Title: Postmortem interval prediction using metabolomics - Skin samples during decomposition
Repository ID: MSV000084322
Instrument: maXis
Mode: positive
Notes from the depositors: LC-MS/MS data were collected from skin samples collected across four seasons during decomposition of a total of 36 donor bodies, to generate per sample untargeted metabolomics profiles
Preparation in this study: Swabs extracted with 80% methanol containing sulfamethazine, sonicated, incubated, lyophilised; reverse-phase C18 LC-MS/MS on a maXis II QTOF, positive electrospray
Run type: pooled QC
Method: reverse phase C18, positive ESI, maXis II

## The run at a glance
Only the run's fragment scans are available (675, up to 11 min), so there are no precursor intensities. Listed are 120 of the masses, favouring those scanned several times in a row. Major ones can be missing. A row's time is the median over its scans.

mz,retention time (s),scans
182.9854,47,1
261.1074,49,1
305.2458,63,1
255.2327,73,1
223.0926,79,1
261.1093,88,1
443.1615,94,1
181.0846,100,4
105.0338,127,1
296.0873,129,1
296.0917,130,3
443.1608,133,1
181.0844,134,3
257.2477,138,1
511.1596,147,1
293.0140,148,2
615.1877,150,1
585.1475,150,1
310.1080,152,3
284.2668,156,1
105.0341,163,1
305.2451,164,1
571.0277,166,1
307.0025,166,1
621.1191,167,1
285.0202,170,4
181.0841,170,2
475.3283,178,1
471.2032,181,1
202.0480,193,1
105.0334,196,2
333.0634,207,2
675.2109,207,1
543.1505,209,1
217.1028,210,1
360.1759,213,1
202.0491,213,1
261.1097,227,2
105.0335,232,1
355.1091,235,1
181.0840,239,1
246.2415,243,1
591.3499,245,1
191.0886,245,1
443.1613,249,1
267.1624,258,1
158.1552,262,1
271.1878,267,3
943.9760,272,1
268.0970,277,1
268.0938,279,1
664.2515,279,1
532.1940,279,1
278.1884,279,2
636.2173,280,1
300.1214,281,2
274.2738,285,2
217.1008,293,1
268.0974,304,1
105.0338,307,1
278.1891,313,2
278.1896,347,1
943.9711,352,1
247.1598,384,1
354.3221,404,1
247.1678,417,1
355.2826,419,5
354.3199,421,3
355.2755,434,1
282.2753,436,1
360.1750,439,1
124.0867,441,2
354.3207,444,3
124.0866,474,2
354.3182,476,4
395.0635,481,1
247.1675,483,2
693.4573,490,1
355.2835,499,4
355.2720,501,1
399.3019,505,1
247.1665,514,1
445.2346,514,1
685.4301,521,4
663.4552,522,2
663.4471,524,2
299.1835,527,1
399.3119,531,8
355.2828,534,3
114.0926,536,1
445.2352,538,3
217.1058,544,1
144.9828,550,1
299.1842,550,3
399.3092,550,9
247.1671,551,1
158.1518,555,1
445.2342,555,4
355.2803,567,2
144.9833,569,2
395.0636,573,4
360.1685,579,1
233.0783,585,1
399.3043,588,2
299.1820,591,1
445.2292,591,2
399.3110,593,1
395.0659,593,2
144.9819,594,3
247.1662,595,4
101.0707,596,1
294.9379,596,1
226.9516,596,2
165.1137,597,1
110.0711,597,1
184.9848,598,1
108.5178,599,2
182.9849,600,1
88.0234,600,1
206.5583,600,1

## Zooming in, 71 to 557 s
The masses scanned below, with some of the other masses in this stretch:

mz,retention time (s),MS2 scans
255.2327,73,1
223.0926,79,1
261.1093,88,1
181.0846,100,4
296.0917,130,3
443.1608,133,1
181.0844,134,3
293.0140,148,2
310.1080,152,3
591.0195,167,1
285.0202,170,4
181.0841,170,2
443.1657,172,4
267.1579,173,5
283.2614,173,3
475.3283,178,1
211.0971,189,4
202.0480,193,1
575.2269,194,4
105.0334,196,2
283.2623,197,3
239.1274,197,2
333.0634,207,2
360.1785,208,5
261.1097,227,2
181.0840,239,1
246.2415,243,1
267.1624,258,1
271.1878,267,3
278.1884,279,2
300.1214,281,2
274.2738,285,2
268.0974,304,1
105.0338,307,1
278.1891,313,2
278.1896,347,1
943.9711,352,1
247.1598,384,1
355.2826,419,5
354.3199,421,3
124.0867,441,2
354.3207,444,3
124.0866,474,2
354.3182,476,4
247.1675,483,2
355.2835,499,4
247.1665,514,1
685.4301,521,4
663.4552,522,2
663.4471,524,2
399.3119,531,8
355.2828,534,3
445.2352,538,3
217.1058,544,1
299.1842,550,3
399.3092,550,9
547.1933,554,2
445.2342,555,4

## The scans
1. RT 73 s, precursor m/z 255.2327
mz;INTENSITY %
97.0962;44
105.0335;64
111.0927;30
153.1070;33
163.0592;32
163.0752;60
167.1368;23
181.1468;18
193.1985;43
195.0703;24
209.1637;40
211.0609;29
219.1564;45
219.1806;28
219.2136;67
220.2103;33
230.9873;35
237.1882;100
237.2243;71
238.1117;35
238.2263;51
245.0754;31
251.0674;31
Precursor loses H2O to 237.2243, 2 H2O to 219.2136. Formula: undetermined. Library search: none.

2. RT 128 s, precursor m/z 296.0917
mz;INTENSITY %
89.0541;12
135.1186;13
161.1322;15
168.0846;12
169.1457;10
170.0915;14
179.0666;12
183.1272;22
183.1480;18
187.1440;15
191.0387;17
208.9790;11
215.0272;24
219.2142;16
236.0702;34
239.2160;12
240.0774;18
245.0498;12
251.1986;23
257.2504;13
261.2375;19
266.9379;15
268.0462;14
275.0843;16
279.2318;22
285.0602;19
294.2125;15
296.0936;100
Precursor loses C2H4O2 to 236.0702. Formula: undetermined. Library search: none.

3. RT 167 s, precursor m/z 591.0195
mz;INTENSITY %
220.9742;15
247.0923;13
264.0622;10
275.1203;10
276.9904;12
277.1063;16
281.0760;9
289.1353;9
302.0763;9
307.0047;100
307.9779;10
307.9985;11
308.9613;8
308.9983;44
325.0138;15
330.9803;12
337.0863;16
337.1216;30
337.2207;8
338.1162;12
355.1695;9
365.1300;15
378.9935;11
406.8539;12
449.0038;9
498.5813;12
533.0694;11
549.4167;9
Tentative composition C20H18Cl2N8NaO4S2+. A better scan would help confirm this.

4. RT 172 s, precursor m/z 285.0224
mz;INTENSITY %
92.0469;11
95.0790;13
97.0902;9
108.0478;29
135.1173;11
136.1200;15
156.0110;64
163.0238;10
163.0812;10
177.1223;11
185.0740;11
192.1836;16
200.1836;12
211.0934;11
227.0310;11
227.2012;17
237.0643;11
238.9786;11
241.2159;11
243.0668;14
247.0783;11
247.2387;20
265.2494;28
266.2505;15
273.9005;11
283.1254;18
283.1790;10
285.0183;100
Tentatively Sulfachloropyridazine, Nc1ccc(S(=O)(=O)Nc2ccc(Cl)nn2)cc1 (C10H9ClN4O2S, [M+H]+). Much of the strong signal is not assigned to this ion.

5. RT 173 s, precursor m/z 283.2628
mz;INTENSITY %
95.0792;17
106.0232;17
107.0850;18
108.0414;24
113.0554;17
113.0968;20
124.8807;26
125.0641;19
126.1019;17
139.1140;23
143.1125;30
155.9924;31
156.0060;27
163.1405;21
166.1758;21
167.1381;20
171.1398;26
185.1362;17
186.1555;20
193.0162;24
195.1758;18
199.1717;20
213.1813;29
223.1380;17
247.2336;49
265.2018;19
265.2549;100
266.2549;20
Tentative composition C18H35O2+. Much of the strong signal is not assigned to this ion.

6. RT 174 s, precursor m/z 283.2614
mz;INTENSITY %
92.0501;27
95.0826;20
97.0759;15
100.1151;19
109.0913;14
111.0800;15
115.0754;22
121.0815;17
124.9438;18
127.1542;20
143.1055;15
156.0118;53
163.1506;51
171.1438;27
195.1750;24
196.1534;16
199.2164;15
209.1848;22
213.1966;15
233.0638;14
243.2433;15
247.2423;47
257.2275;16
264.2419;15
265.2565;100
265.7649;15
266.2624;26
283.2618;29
Tentative composition C18H35O2+. Much of the strong signal is not assigned to this ion.

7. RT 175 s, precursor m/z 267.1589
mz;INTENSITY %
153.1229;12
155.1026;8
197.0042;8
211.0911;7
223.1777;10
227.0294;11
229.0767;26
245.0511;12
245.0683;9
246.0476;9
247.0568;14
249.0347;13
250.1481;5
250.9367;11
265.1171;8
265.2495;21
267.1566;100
Tentative composition C15H23O4+. A better scan would help confirm this.

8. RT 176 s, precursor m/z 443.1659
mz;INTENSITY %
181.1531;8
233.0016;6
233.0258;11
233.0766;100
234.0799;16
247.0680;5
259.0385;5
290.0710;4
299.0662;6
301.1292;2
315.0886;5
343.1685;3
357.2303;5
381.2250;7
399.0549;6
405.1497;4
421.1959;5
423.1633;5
Composition C22H28NaO8+; not identified further. A better scan would help confirm this. (p = 0.95).
Fragment ions: 233.0766: C11H14NaO4+; 315.0886: C17H15O6+

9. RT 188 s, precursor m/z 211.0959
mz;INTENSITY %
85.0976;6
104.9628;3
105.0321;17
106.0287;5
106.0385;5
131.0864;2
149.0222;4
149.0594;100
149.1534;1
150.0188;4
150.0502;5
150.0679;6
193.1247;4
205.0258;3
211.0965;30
[M+H]+ of C11H14O4, probably 2-(2-Hydroxyethoxy)ethyl benzoate, O=C(OCCOCCO)c1ccccc1. (p = 0.73). Likely class: Benzene and substituted derivatives.
Fragment ions: 105.0321: C7H5O+ benzoyl; 149.0594: C9H9O2+ (piece *CCOC(=O)c1ccccc1); 211.0965: C11H15O4+ precursor
Chance of each structure for C11H14O4 [M+H]+: 2-(2-Hydroxyethoxy)ethyl benzoate, O=C(OCCOCCO)c1ccccc1 0.73; none of these 0.27

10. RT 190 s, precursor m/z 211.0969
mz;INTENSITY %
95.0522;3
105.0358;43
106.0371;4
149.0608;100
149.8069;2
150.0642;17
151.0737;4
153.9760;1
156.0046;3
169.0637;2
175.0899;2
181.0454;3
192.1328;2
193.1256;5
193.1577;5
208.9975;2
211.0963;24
[M+H]+ of C11H14O4, probably 2-(2-Hydroxyethoxy)ethyl benzoate, O=C(OCCOCCO)c1ccccc1. (p = 0.76). Likely class: Benzene and substituted derivatives. A better scan would help confirm this.
Fragment ions: 149.0608: C9H9O2+ (piece *CCOC(=O)c1ccccc1); 151.0737: C9H11O2+ (piece *CCOC(=O)c1ccccc1); 211.0963: C11H15O4+ precursor
Chance of each structure for C11H14O4 [M+H]+: 2-(2-Hydroxyethoxy)ethyl benzoate, O=C(OCCOCCO)c1ccccc1 0.76; none of these 0.24

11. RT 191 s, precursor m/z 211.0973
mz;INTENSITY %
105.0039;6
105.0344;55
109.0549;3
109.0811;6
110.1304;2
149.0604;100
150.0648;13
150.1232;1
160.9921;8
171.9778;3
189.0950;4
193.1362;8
[M+H]+ of C11H14O4, probably 2-(2-Hydroxyethoxy)ethyl benzoate, O=C(OCCOCCO)c1ccccc1. (p = 0.74). Likely class: Benzene and substituted derivatives. A better scan would help confirm this.
Fragment ions: 105.0344: C7H5O+ benzoyl; 149.0604: C9H9O2+ (piece *CCOC(=O)c1ccccc1)
Chance of each structure for C11H14O4 [M+H]+: 2-(2-Hydroxyethoxy)ethyl benzoate, O=C(OCCOCCO)c1ccccc1 0.74; none of these 0.26

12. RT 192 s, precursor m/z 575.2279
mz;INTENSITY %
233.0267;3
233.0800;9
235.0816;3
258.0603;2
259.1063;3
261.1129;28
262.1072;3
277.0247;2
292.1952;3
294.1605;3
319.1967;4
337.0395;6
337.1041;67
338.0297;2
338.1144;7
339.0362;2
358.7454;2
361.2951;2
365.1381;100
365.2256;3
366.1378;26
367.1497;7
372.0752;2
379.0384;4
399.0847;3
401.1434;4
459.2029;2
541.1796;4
Ion C31H36NaO9+, likely [M+Na]+ of C31H36O9; structure open. (p = 0.77).
Fragment ions: 261.1129: C15H17O4+; 367.1497: C20H24NaO5+

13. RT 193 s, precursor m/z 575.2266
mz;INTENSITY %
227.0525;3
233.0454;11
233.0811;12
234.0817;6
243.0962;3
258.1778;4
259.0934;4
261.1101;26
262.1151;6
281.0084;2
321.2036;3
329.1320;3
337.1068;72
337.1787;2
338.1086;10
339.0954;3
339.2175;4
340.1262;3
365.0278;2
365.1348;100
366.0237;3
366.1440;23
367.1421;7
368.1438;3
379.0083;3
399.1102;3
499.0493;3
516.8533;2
Ion C31H36NaO9+, likely [M+Na]+ of C31H36O9; structure open. (p = 0.77).
Fragment ions: 233.0454: C12H9O5+; 367.1421: C18H23O8+

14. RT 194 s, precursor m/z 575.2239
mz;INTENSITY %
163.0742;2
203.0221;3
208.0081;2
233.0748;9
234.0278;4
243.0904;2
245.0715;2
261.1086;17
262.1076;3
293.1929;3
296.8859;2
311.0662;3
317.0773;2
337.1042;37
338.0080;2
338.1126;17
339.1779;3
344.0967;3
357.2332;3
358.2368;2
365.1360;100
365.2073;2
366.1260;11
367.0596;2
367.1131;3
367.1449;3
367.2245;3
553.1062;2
Ion C31H36NaO9+, likely [M+Na]+ of C31H36O9; structure open. (p = 0.76).
Fragment ions: 261.1086: C13H18NaO4+

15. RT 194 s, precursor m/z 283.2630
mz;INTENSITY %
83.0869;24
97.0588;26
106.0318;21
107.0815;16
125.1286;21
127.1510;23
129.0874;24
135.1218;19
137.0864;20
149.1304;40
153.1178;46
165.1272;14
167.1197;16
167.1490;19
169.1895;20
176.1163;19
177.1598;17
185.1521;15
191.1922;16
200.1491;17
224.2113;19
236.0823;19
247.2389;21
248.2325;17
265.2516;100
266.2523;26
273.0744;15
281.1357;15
Composition C18H35O2+; not identified further. Much of the strong signal is not assigned to this ion.

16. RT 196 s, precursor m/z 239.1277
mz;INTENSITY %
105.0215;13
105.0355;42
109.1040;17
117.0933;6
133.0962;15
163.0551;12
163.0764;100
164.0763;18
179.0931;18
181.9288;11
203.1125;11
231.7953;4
Composition C13H19O4+; not identified further. A better scan would help confirm this. Much of the strong signal is not assigned to this ion.

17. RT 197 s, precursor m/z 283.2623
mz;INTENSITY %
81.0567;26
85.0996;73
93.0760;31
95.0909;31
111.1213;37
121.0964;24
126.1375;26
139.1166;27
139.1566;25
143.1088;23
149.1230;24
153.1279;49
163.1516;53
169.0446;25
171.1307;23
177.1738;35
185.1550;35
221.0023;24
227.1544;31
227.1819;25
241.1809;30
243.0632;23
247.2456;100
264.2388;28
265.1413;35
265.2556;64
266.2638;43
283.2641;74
Tentative composition C18H35O2+. Much of the strong signal is not assigned to this ion.

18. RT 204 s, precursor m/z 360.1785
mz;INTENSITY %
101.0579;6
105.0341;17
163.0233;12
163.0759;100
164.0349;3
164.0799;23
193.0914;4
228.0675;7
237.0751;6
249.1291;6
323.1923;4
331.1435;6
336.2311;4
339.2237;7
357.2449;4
Tentatively Di(propylene glycol) dibenzoate, CC(COCC(C)OC(=O)c1ccccc1)OC(=O)c1ccccc1 (C20H22O5, [M+NH4]+). (p = 0.60). Likely class: Benzene and substituted derivatives.
Fragment ions: 105.0341: C7H5O+; 163.0759: C10H11O2+; 228.0675: C13H10NO3+; 237.0751: C12H13O5+; 249.1291: C18H17O+
Chance of each structure for C20H22O5 [M+NH4]+: Di(propylene glycol) dibenzoate, CC(COCC(C)OC(=O)c1ccccc1)OC(=O)c1ccccc1 0.60; 2-(2-benzoyloxypropoxy)propyl benzoate, CC(COC(=O)c1ccccc1)OCC(C)OC(=O)c1ccccc1 0.14; 2-(1-benzoyloxypropan-2-yloxy)propyl benzoate, CC(COC(=O)c1ccccc1)OC(C)COC(=O)c1ccccc1 0.06; 3-(3-benzoyloxypropoxy)propyl benzoate, O=C(OCCCOCCCOC(=O)c1ccccc1)c1ccccc1 0.04; none of these 0.16

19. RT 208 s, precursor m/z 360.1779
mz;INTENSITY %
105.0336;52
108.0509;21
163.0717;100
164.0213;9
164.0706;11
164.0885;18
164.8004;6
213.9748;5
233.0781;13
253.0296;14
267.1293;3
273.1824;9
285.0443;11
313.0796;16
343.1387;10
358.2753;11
Tentative composition C20H26NO5+. Much of the strong signal is not assigned to this ion.

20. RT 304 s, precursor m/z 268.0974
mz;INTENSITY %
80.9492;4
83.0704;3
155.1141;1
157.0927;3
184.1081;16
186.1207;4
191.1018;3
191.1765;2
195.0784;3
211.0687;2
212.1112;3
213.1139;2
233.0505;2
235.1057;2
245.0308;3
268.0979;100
Tentative composition C16H14NO3+. A better scan would help confirm this.

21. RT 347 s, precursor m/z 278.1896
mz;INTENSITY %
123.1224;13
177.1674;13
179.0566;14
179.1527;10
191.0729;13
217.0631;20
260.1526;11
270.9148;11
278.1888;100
Composition C20H24N+; not identified further. A better scan would help confirm this.

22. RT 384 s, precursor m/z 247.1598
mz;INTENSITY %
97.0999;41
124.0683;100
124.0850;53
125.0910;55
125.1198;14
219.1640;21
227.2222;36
Possibly a dimer of the ion at 124.0850. Precursor loses CO to 219.1640. Formula: undetermined. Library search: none.

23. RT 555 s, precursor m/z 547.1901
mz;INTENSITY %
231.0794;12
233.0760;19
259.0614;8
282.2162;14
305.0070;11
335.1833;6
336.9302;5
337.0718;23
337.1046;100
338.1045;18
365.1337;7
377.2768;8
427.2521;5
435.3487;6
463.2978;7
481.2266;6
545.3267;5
Formula candidates: C26H31N2O11+ 0.11. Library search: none.

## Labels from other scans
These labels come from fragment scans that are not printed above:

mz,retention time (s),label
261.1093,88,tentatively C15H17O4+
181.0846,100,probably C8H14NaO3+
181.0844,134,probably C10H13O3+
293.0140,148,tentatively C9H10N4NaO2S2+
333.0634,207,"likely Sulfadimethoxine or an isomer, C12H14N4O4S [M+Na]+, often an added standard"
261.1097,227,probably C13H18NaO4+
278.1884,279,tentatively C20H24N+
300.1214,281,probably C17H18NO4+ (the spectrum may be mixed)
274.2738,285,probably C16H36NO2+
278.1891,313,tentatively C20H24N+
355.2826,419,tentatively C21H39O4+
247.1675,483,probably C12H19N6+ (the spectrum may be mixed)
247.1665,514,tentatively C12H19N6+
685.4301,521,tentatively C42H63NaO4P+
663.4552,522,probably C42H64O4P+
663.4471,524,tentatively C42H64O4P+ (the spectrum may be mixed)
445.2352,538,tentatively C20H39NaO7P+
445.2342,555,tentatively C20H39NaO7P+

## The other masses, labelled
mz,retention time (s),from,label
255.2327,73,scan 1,unlabelled
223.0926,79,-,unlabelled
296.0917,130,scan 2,unlabelled
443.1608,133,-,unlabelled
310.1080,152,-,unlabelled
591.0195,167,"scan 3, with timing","probably [2M+Na]+ of the molecule that gives 285.0202 (tentatively Sulfachloropyridazine), often an added standard"
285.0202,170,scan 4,"tentatively Sulfachloropyridazine, C10H9ClN4O2S [M+H]+ (the spectrum may be mixed), often an added standard"
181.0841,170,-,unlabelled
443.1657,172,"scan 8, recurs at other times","probably C22H28NaO8+ (perhaps background, or a peak's tail)"
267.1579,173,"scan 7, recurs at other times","tentatively C15H23O4+ (perhaps background, or a peak's tail)"
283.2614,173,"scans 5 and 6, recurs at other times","tentatively C18H35O2+ (the spectrum may be mixed) (perhaps background, or a peak's tail)"
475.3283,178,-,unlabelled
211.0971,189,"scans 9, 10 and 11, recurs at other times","likely 2-(2-Hydroxyethoxy)ethyl benzoate, C11H14O4 [M+H]+, usually a lab contaminant (perhaps background, or a peak's tail)"
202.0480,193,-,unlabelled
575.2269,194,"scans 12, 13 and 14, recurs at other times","probably C31H36O9 [M+Na]+ (perhaps background, or a peak's tail)"
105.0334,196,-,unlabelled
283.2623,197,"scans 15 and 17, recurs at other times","probably C18H35O2+ (the spectrum may be mixed) (perhaps background, or a peak's tail)"
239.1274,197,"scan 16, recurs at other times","probably C13H19O4+ (the spectrum may be mixed) (perhaps background, or a peak's tail)"
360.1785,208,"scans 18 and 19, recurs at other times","tentatively Di(propylene glycol) dibenzoate, C20H22O5 [M+NH4]+, usually a lab contaminant (perhaps background, or a peak's tail)"
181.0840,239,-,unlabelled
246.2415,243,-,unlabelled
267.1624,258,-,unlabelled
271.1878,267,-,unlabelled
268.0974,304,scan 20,tentatively C16H14NO3+
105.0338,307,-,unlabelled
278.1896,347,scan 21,probably C20H24N+
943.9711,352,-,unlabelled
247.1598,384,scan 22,unlabelled
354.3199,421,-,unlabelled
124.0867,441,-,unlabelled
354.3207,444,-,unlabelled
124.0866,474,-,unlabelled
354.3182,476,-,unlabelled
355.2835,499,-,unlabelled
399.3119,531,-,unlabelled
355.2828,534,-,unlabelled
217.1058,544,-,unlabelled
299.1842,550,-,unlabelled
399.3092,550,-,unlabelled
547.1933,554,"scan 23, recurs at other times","unlabelled (perhaps background, or a peak's tail)"

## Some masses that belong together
- At 170 s, 2 masses probably come from one molecule, tentatively Sulfachloropyridazine (C10H9ClN4O2S), often an added standard: 285.0202 [M+H]+ and 591.0195 [2M+Na]+.